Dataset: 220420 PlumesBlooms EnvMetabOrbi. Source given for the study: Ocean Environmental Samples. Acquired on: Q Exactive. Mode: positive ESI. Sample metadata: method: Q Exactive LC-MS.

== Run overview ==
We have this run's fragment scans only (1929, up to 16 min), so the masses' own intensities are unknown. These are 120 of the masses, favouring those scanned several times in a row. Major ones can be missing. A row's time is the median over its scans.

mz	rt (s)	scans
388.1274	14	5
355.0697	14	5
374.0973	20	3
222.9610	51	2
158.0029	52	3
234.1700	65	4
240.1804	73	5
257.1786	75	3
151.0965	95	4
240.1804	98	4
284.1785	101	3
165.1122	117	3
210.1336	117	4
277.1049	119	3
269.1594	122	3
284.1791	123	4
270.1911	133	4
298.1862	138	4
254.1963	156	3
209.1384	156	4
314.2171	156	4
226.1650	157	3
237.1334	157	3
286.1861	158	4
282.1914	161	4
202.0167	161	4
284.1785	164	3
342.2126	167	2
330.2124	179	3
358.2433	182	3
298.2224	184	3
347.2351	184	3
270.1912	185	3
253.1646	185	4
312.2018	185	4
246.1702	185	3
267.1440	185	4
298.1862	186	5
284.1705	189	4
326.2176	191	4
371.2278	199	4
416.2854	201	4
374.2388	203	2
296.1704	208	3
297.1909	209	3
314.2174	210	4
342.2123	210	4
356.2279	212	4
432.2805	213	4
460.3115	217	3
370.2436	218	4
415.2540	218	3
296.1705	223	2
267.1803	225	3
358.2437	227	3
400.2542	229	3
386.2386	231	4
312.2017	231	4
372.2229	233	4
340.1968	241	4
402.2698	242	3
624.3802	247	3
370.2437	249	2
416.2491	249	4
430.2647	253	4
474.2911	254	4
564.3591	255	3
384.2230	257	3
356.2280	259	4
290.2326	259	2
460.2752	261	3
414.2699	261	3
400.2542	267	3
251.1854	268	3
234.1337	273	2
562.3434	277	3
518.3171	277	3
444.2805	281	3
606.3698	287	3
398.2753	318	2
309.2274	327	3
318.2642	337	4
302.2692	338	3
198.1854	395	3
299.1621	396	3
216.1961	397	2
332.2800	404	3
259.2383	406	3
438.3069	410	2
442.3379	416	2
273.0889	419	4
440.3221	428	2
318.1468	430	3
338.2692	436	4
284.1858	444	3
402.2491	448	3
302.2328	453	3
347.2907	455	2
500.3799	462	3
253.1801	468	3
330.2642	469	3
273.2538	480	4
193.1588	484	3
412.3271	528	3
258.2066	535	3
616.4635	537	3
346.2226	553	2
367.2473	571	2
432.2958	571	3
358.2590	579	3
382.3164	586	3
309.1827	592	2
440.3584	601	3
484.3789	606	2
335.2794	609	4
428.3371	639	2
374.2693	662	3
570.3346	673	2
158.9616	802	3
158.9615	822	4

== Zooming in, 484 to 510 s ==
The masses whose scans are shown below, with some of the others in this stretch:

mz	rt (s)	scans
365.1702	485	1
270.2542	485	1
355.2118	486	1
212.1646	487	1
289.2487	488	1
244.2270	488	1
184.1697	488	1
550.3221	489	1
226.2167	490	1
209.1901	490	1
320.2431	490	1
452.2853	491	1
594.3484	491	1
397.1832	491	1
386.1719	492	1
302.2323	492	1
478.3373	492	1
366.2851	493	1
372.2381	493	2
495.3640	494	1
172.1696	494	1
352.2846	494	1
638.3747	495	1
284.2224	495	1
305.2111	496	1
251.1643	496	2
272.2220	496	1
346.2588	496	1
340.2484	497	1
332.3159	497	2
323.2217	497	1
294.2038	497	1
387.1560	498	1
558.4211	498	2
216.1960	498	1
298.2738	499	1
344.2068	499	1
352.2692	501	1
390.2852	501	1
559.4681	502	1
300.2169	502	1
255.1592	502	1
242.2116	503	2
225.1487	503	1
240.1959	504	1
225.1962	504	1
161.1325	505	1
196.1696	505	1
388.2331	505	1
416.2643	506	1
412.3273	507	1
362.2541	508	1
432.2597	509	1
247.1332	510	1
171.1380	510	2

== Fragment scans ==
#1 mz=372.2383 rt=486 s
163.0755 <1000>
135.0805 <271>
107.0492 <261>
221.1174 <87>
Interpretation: Ion formula probably C19H34NO6+.
Assigned peaks:
- 107.0492: C7H7O+
- 135.0805: C9H11O+
- 163.0755: C10H11O2+

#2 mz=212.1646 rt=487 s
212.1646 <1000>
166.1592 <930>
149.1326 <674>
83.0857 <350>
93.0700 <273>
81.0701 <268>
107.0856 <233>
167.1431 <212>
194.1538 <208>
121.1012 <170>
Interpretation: The ion is C12H22NO2+.
Assigned peaks:
- 81.0701: C6H9+
- 83.0857: C6H11+
- 93.0700: C7H9+
- 107.0856: C8H11+
- 121.1012: C9H13+ (C3H9NO2 lost)
- 149.1326: C11H17+ (CH5NO2 lost)
- 166.1592: C11H20N+ (CH2O2 lost)
- 167.1431: C11H19O+ (CH3NO lost)
- 194.1538: C12H20NO+ (H2O lost)
- 212.1646: precursor

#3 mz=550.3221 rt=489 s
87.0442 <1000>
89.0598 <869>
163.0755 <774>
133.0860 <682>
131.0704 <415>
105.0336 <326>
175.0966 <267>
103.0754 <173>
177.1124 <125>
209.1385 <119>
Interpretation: Ion formula probably C26H48NO11+.
Assigned peaks:
- 87.0442: C4H7O2+
- 89.0598: C4H9O2+
- 103.0754: C5H11O2+
- 105.0336: C7H5O+
- 131.0704: C6H11O3+
- 163.0755: C10H11O2+
- 175.0966: C8H15O4+
- 177.1124: C8H17O4+
- 209.1385: C9H21O5+

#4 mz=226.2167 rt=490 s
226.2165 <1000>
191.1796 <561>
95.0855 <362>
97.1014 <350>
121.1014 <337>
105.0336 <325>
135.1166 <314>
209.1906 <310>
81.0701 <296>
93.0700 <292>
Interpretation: The ion is C14H28NO+.
Assigned peaks:
- 81.0701: C6H9+
- 93.0700: C7H9+
- 95.0855: C7H11+
- 97.1014: C7H13+
- 121.1014: C9H13+
- 191.1796: C14H23+ (H2O + NH3 lost)
- 209.1906: C14H25O+ (NH3 lost)
- 226.2165: precursor

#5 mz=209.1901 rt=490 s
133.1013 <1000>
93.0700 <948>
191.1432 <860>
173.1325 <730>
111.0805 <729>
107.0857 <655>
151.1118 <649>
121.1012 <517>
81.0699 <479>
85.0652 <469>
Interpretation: C14H25O+; most likely C14H24O as [M+H]+. No structure assigned.
Assigned peaks:
- 81.0699: C6H9+
- 85.0652: C5H9O+
- 93.0700: C7H9+
- 107.0857: C8H11+
- 111.0805: C7H11O+ (C7H14 lost)
- 121.1012: C9H13+ (C5H12O lost)
- 151.1118: C10H15O+ (C4H10 lost)

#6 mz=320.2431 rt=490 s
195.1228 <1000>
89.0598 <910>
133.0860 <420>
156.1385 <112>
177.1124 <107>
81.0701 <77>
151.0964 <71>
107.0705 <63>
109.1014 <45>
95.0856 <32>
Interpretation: C16H34NO5+; most likely C16H30O5 as [M+NH4]+. No structure assigned.
Ranked candidates for C16H30O5 [M+NH4]+:
- 2-[2-[2-(2-octa-2,7-dienoxyethoxy)ethoxy]ethoxy]ethanol, C=CCCCC=CCOCCOCCOCCOCCO, p=18%
- OCCOCCOCCOCCOC1CCC=CCCC1 (in silico), p=4%
- other, p=78%
Assigned peaks:
- 81.0701: C6H9+
- 89.0598: C4H9O2+
- 107.0705: C4H11O3+
- 109.1014: C8H13+
- 151.0964: C6H15O4+
- 156.1385: C9H18NO+
- 177.1124: C8H17O4+
- 195.1228: C8H19O5+

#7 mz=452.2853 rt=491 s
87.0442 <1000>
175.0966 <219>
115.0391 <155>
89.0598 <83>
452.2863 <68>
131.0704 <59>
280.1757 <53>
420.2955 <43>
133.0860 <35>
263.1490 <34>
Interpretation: Ion formula probably C21H42NO9+.
Assigned peaks:
- 87.0442: C4H7O2+
- 89.0598: C4H9O2+
- 115.0391: C5H7O3+
- 131.0704: C6H11O3+
- 175.0966: C8H15O4+
- 280.1757: C12H26NO6+
- 452.2863: precursor

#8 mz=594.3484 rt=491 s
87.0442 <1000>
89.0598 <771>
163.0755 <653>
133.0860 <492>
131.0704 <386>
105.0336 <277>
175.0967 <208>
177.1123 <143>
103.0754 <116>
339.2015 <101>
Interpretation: C28H52NO12+; most likely C28H48O12 as [M+NH4]+. No structure assigned.
Assigned peaks:
- 87.0442: C4H7O2+
- 89.0598: C4H9O2+
- 103.0754: C5H11O2+
- 105.0336: C7H5O+
- 131.0704: C6H11O3+
- 163.0755: C10H11O2+
- 175.0967: C8H15O4+
- 177.1123: C8H17O4+
- 339.2015: C15H31O8+

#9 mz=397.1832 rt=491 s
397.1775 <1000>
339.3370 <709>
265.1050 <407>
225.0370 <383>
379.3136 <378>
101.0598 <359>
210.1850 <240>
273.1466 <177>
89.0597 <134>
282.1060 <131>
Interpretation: Low-mass fragments fit 101.0598 C5H9O2+, 89.0597 C4H9O2+.

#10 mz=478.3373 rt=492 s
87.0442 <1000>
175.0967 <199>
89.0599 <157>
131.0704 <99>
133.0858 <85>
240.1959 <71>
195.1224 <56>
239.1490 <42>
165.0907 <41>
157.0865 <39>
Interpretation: Candidate ion formulas, none certain: C24H48NO8+ 0.80. Top candidate: [M+NH4]+ of C24H44O8. Under C24H48NO8+: fragments: 240.1959 C14H26NO2+, 239.1490 C10H23O6+, 195.1224 C8H19O5+, 175.0967 C8H15O4+, 165.0907 C10H13O2+, 131.0704 C6H11O3+, 89.0599 C4H9O2+, 87.0442 C4H7O2+.

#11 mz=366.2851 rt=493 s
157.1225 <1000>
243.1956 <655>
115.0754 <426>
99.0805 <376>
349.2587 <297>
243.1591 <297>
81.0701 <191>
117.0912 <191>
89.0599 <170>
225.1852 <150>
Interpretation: Ion formula probably C18H40NO6+.
Assigned peaks:
- 81.0701: C6H9+
- 89.0599: C4H9O2+
- 99.0805: C6H11O+
- 115.0754: C6H11O2+
- 117.0912: C6H13O2+
- 157.1225: C9H17O2+
- 349.2587: C18H37O6+ (NH3 lost)

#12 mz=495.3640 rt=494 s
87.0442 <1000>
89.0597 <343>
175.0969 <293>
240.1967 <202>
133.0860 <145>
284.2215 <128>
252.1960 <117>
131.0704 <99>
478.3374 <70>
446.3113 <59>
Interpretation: Candidate ion formulas, none certain: C24H51N2O8+ 0.82. Top candidate: [M+NH4]+ of C24H47NO8. Under C24H51N2O8+: assigned product ions: 478.3374 C24H48NO8+, 446.3113 C23H44NO7+, 252.1960 C15H26NO2+, 240.1967 C14H26NO2+, 175.0969 C8H15O4+, 131.0704 C6H11O3+, 89.0597 C4H9O2+, 87.0442 C4H7O2+.

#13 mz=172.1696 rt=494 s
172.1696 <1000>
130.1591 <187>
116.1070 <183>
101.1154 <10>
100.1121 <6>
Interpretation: C10H22NO+; most likely C10H21NO as [M+H]+. No structure assigned. Likely class: Carboxylic acids and derivatives.
Ranked candidates for C10H21NO [M+H]+:
- N,N-Dibutylacetamide, CCCCN(CCCC)C(C)=O, p=17%
- other, p=83%
Assigned peaks:
- 116.1070: C6H14NO+ (C4H8 lost)
- 130.1591: C8H20N+ (C2H2O lost)
- 172.1696: precursor

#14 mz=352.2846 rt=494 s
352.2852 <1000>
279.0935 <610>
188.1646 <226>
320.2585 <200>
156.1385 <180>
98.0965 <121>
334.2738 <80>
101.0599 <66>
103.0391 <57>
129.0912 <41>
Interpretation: Ion formula probably C21H38NO3+.
Assigned peaks:
- 98.0965: C6H12N+
- 101.0599: C5H9O2+
- 103.0391: C4H7O3+
- 129.0912: C7H13O2+
- 156.1385: C9H18NO+
- 188.1646: C10H22NO2+
- 320.2585: C20H34NO2+ (CH4O lost)
- 334.2738: C21H36NO2+ (H2O lost)
- 352.2852: precursor

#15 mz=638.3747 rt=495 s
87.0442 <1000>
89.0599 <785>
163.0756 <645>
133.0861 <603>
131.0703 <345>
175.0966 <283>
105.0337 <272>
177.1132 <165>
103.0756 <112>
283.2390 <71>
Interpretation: Ion formula probably C30H56NO13+. The call may need more than this one scan.
Ranked candidates for C30H52O13 [M+NH4]+:
- CCCCCCCCCCCCCC(=O)OC1C(OC(C)=O)C(COC(C)=O)OC(OCC(O)C(O)CO)C1OC(C)=O, p=38%
- other, p=62%
Assigned peaks:
- 87.0442: C4H7O2+
- 89.0599: C4H9O2+
- 103.0756: C5H11O2+
- 105.0337: C7H5O+
- 131.0703: C6H11O3+
- 163.0756: C10H11O2+
- 175.0966: C8H15O4+
- 177.1132: C8H17O4+

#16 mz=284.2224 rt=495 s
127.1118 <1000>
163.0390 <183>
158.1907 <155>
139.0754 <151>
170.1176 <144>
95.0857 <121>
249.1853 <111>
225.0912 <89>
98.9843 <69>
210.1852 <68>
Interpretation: The ion is C16H30NO3+.
Assigned peaks:
- 95.0857: C7H11+
- 127.1118: C8H15O+
- 139.0754: C8H11O2+
- 158.1907: C10H24N+
- 170.1176: C9H16NO2+
- 210.1852: C13H24NO+ (C3H6O2 lost)
- 249.1853: C16H25O2+ (H2O + NH3 lost)

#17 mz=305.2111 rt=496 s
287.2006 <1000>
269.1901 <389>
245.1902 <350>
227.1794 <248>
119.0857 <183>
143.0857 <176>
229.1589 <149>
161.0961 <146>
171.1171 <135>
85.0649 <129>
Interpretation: The ion is C19H29O3+.
Assigned peaks:
- 85.0649: C5H9O+
- 119.0857: C9H11+
- 143.0857: C11H11+
- 161.0961: C11H13O+
- 171.1171: C13H15+
- 227.1794: C17H23+ (C2H6O3 lost)
- 229.1589: C16H21O+ (C3H8O2 lost)
- 245.1902: C17H25O+ (C2H4O2 lost)
- 269.1901: C19H25O+ (2 H2O lost)
- 287.2006: C19H27O2+ (H2O lost)

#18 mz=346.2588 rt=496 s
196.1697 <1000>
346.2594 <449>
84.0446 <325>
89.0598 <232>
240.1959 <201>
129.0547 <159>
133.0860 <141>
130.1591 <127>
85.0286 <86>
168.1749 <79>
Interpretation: Ion formula probably C18H36NO5+.
Assigned peaks:
- 84.0446: C4H6NO+
- 85.0286: C4H5O2+
- 129.0547: C6H9O3+
- 130.1591: C8H20N+
- 168.1749: C11H22N+
- 196.1697: C12H22NO+
- 240.1959: C14H26NO2+
- 346.2594: precursor

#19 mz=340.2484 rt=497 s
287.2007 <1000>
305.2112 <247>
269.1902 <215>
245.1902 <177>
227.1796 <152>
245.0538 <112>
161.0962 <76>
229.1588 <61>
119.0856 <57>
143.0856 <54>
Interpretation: C19H34NO4+; most likely C19H30O4 as [M+NH4]+. No structure assigned.
Assigned peaks:
- 119.0856: C9H11+
- 143.0856: C11H11+
- 161.0962: C11H13O+
- 227.1796: C17H23+
- 229.1588: C16H21O+
- 245.1902: C17H25O+
- 269.1902: C19H25O+
- 287.2007: C19H27O2+ (2 H2O + NH3 lost)
- 305.2112: C19H29O3+ (H2O + NH3 lost)

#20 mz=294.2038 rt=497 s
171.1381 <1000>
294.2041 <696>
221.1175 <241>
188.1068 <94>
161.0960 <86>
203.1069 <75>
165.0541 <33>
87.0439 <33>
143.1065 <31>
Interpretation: The ion is C15H29NNaO3+. This ion alone may not settle the call.
Assigned peaks:
- 161.0960: C11H13O+
- 171.1381: C10H19O2+
- 294.2041: precursor

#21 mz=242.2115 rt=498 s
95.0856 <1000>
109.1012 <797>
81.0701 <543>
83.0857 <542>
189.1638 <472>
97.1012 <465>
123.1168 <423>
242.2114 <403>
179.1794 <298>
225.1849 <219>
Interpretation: The ion is C14H28NO2+.
Assigned peaks:
- 81.0701: C6H9+
- 83.0857: C6H11+
- 95.0856: C7H11+
- 97.1012: C7H13+
- 109.1012: C8H13+
- 123.1168: C9H15+
- 179.1794: C13H23+ (CH5NO2 lost)
- 189.1638: C14H21+ (2 H2O + NH3 lost)
- 225.1849: C14H25O2+ (NH3 lost)
- 242.2114: precursor

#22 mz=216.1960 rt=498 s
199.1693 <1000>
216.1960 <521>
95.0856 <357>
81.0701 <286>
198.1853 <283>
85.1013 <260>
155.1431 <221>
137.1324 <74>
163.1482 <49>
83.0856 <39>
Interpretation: The ion is C12H26NO2+. Likely class: Organonitrogen compounds.
Assigned peaks:
- 81.0701: C6H9+
- 85.1013: C6H13+
- 95.0856: C7H11+
- 137.1324: C10H17+
- 155.1431: C10H19O+ (C2H7NO lost)
- 163.1482: C12H19+ (2 H2O + NH3 lost)
- 198.1853: C12H24NO+ (H2O lost)
- 199.1693: C12H23O2+ (NH3 lost)
- 216.1960: precursor

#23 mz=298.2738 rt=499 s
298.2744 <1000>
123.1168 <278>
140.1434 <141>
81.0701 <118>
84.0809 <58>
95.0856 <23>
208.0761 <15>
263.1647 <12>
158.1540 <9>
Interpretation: [M+H]+ of C18H35NO2, probably (2,2,6,6-tetramethylpiperidin-4-yl) nonanoate, CCCCCCCCC(=O)OC1CC(C)(C)NC(C)(C)C1. Likely class: Fatty Acyls.
Ranked candidates for C18H35NO2 [M+H]+:
- (2,2,6,6-tetramethylpiperidin-4-yl) nonanoate, CCCCCCCCC(=O)OC1CC(C)(C)NC(C)(C)C1, p=74%
- other, p=26%
Assigned peaks:
- 81.0701: C6H9+
- 84.0809: C5H10N+ tetrahydropyridinium (piperidine type)
- 95.0856: C7H11+
- 123.1168: C9H15+
- 140.1434: C9H18N+ (*C1CC(C)(C)NC(C)(C)C1)
- 298.2744: precursor

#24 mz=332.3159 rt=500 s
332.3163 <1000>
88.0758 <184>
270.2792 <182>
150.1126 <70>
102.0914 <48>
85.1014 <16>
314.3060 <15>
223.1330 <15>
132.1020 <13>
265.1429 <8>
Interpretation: The ion is C19H42NO3+.
Assigned peaks:
- 85.1014: C6H13+
- 88.0758: C4H10NO+
- 102.0914: C5H12NO+
- 132.1020: C6H14NO2+
- 150.1126: C6H16NO3+
- 270.2792: C17H36NO+ (C2H6O2 lost)
- 314.3060: C19H40NO2+ (H2O lost)
- 332.3163: precursor

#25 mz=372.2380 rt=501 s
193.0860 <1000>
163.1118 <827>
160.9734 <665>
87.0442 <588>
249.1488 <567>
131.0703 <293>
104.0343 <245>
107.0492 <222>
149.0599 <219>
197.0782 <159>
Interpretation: Low-mass fragments fit 163.1118 C11H15O+, 131.0703 C6H11O3+, 107.0492 C7H7O+, 104.0343 C3H6NO3+, 87.0442 C4H7O2+.

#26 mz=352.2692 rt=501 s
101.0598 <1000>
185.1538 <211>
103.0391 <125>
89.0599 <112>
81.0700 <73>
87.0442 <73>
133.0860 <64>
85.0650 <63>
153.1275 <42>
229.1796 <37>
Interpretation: Candidate ion formulas, none certain: C17H38NO6+ 0.66. Top candidate: [M+NH4]+ of C17H34O6. Under C17H38NO6+: fragments: 185.1538 C11H21O2+, 153.1275 C10H17O+, 103.0391 C4H7O3+, 101.0598 C5H9O2+, 89.0599 C4H9O2+, 87.0442 C4H7O2+, 85.0650 C5H9O+, 81.0700 C6H9+.

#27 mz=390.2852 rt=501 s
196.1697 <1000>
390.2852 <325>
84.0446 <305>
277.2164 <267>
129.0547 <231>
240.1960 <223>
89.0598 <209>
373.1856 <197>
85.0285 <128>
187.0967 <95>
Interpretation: Ion formula probably C20H40NO6+. The call may need more than this one scan.
Assigned peaks:
- 85.0285: C4H5O2+
- 89.0598: C4H9O2+
- 129.0547: C6H9O3+
- 187.0967: C9H15O4+
- 196.1697: C12H22NO+
- 240.1960: C14H26NO2+
- 277.2164: C18H29O2+
- 390.2852: precursor

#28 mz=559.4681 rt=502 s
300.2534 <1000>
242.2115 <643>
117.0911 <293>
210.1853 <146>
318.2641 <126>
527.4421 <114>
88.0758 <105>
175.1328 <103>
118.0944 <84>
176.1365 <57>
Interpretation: Ion formula probably C31H63N2O6+.
Assigned peaks:
- 88.0758: C4H10NO+
- 117.0911: C6H13O2+
- 175.1328: C9H19O3+
- 210.1853: C13H24NO+
- 242.2115: C14H28NO2+
- 300.2534: C17H34NO3+
- 318.2641: C17H36NO4+
- 527.4421: C30H59N2O5+ (CH4O lost)

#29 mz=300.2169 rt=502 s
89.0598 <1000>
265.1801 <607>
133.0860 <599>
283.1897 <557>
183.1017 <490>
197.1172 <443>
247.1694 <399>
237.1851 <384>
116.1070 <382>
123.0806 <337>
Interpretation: The ion is C16H30NO4+.
Assigned peaks:
- 123.0806: C8H11O+
- 183.1017: C10H15O3+
- 197.1172: C11H17O3+
- 237.1851: C15H25O2+ (CH5NO2 lost)
- 247.1694: C16H23O2+ (2 H2O + NH3 lost)
- 265.1801: C16H25O3+ (H2O + NH3 lost)
- 283.1897: C16H27O4+ (NH3 lost)

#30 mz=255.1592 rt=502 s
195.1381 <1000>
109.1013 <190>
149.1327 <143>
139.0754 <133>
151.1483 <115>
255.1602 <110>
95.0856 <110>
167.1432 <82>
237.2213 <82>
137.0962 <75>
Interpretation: The ion is C14H23O4+.
Assigned peaks:
- 95.0856: C7H11+
- 109.1013: C8H13+
- 137.0962: C9H13O+
- 139.0754: C8H11O2+
- 149.1327: C11H17+
- 151.1483: C11H19+
- 167.1432: C11H19O+ (C3H4O3 lost)
- 195.1381: C12H19O2+ (C2H4O2 lost)
- 255.1602: precursor

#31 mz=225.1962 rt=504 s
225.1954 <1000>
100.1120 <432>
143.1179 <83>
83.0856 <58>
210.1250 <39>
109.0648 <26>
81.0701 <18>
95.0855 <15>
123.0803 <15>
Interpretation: Dicyclohexylurea, O=C(NC1CCCCC1)NC1CCCCC1; C13H24N2O, [M+H]+. No standard was run. Likely class: Organic carbonic acids and derivatives.
Ranked candidates for C13H24N2O [M+H]+:
- Dicyclohexylurea, O=C(NC1CCCCC1)NC1CCCCC1, p=97%
- other, p=3%
Assigned peaks:
- 81.0701: C6H9+
- 83.0856: C6H11+ (*C1CCCCC1)
- 100.1120: C6H14N+ (*NC1CCCCC1)
- 109.0648: C7H9O+
- 143.1179: C7H15N2O+ (*NC(=O)NC1CCCCC1)
- 225.1954: precursor

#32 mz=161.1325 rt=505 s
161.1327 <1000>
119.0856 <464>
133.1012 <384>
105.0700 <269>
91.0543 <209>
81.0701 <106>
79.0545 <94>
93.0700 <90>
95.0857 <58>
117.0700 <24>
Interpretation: The ion is C12H17+.
Assigned peaks:
- 79.0545: C6H7+ (C6H10 lost)
- 81.0701: C6H9+ (C6H8 lost)
- 91.0543: C7H7+ (C5H10 lost)
- 93.0700: C7H9+ (C5H8 lost)
- 95.0857: C7H11+ (C5H6 lost)
- 105.0700: C8H9+ (C4H8 lost)
- 117.0700: C9H9+ (C3H8 lost)
- 119.0856: C9H11+ (C3H6 lost)
- 161.1327: precursor

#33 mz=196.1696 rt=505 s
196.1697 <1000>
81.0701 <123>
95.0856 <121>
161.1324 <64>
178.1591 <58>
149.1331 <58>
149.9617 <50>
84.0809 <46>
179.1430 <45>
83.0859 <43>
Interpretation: The ion is C12H22NO+.
Assigned peaks:
- 81.0701: C6H9+
- 83.0859: C6H11+
- 84.0809: C5H10N+
- 95.0856: C7H11+
- 149.1331: C11H17+ (CH5NO lost)
- 161.1324: C12H17+ (H2O + NH3 lost)
- 178.1591: C12H20N+ (H2O lost)
- 179.1430: C12H19O+ (NH3 lost)
- 196.1697: precursor

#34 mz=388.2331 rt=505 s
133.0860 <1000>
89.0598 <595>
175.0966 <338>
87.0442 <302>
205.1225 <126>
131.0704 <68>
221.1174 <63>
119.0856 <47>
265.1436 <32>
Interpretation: The ion is C19H34NO7+. This ion alone may not settle the call.
Assigned peaks:
- 87.0442: C4H7O2+
- 89.0598: C4H9O2+
- 119.0856: C9H11+
- 131.0704: C6H11O3+
- 175.0966: C8H15O4+
- 205.1225: C13H17O2+

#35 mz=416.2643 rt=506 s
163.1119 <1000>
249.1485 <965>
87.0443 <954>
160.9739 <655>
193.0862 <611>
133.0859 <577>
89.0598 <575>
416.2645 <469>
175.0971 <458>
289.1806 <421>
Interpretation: Candidate ion formulas, none certain: C21H38NO7+ 0.55. Under C21H38NO7+: fragments: 289.1806 C18H25O3+, 193.0862 C11H13O3+, 175.0971 C8H15O4+, 163.1119 C11H15O+, 89.0598 C4H9O2+, 87.0443 C4H7O2+.

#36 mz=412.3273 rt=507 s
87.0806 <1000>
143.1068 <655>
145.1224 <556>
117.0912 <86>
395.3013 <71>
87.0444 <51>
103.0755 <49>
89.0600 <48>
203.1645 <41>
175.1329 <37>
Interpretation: C20H46NO7+; most likely C20H42O7 as [M+NH4]+. No structure assigned. Likely class: Organooxygen compounds.
Ranked candidates for C20H42O7 [M+NH4]+:
- CCOCC(C)OCC(C)OCC(C)OCC(C)OCC(C)OCC(C)O, p=18%
- CCOC(C)COC(C)COC(C)COC(C)COC(C)COC(C)CO, p=3%
- other, p=79%
Assigned peaks:
- 87.0444: C4H7O2+
- 87.0806: C5H11O+
- 89.0600: C4H9O2+
- 103.0755: C5H11O2+
- 117.0912: C6H13O2+
- 143.1068: C8H15O2+
- 145.1224: C8H17O2+
- 203.1645: C11H23O3+
- 395.3013: C20H43O7+ (NH3 lost)

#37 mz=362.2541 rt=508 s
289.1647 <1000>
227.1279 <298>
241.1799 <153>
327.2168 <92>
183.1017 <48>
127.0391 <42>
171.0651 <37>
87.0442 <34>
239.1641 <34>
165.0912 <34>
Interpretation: Ion formula probably C18H36NO6+.
Assigned peaks:
- 127.0391: C6H7O3+
- 183.1017: C10H15O3+
- 241.1799: C14H25O3+
- 289.1647: C14H25O6+ (C4H11N lost)
- 327.2168: C18H31O5+ (H2O + NH3 lost)

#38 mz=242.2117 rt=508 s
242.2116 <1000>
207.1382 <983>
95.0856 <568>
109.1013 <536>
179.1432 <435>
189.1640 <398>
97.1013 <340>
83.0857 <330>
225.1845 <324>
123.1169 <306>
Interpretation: The ion is C14H28NO2+.
Assigned peaks:
- 83.0857: C6H11+
- 95.0856: C7H11+
- 97.1013: C7H13+
- 109.1013: C8H13+
- 123.1169: C9H15+
- 179.1432: C12H19O+
- 189.1640: C14H21+ (2 H2O + NH3 lost)
- 225.1845: C14H25O2+ (NH3 lost)
- 242.2116: precursor

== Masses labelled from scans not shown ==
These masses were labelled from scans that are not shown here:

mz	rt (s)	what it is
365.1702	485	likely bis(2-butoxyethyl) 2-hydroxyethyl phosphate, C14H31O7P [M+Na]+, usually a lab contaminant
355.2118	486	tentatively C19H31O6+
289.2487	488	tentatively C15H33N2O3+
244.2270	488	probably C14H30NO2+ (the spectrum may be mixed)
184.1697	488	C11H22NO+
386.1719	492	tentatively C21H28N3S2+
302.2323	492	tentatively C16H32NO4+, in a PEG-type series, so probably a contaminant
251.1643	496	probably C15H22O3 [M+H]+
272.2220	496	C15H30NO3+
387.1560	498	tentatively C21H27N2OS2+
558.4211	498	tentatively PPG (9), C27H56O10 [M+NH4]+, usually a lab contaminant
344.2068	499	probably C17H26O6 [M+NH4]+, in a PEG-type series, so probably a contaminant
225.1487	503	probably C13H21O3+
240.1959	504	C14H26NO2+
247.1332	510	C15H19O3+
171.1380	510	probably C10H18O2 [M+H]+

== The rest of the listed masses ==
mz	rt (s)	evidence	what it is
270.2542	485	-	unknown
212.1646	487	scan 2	C12H22NO2+
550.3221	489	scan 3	tentatively C26H48NO11+, in a PEG-type series, so probably a contaminant
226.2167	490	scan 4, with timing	probably [M+NH4]+ of the molecule that gives 209.1901 (C14H24O)
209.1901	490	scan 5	probably C14H24O [M+H]+
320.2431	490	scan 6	probably C16H30O5 [M+NH4]+
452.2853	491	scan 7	tentatively C21H42NO9+
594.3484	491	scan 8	probably C28H48O12 [M+NH4]+, in a PEG-type series, so probably a contaminant
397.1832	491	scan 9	unknown
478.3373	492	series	likely a PEG-type polymer or detergent, in a series with steps of C2H4O
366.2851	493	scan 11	tentatively C18H40NO6+
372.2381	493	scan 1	tentatively C19H34NO6+
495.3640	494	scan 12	unknown
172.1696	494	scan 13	probably C10H21NO [M+H]+
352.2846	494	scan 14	tentatively C21H38NO3+
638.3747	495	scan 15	tentatively C30H56NO13+, in a PEG-type series, so probably a contaminant
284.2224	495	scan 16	C16H30NO3+
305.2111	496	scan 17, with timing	probably [M+H-H2O]+ of the molecule that gives 340.2484 (C19H30O4)
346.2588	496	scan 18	tentatively C18H36NO5+, in a PEG-type series, so probably a contaminant
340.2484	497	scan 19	probably C19H30O4 [M+NH4]+
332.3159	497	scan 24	C19H42NO3+
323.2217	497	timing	probably [M+H]+ of the molecule that gives 340.2484 (C19H30O4)
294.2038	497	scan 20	probably C15H29NNaO3+
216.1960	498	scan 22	C12H26NO2+
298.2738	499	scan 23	likely (2,2,6,6-tetramethylpiperidin-4-yl) nonanoate, C18H35NO2 [M+H]+
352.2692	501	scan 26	unknown
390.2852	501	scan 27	tentatively C20H40NO6+, in a PEG-type series, so probably a contaminant
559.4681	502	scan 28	tentatively C31H63N2O6+
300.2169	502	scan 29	C16H30NO4+
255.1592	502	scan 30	C14H23O4+
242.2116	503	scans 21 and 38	C14H28NO2+
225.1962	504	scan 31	Dicyclohexylurea, C13H24N2O [M+H]+, usually a lab contaminant
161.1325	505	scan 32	C12H17+
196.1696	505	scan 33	C12H22NO+
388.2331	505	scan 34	probably C19H34NO7+, in a PEG-type series, so probably a contaminant
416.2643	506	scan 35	unknown
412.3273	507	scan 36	probably C20H42O7 [M+NH4]+
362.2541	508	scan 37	tentatively C18H36NO6+
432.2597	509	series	likely a PEG-type polymer or detergent, in a series with steps of C2H4O

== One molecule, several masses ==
- At 490 s, 2 masses probably come from one molecule, C14H24O: 209.1901 [M+H]+ and 226.2167 [M+NH4]+.
- At 497 s, 3 masses probably come from one molecule, C19H30O4: 340.2484 [M+NH4]+, 323.2217 [M+H]+ and 305.2111 [M+H-H2O]+.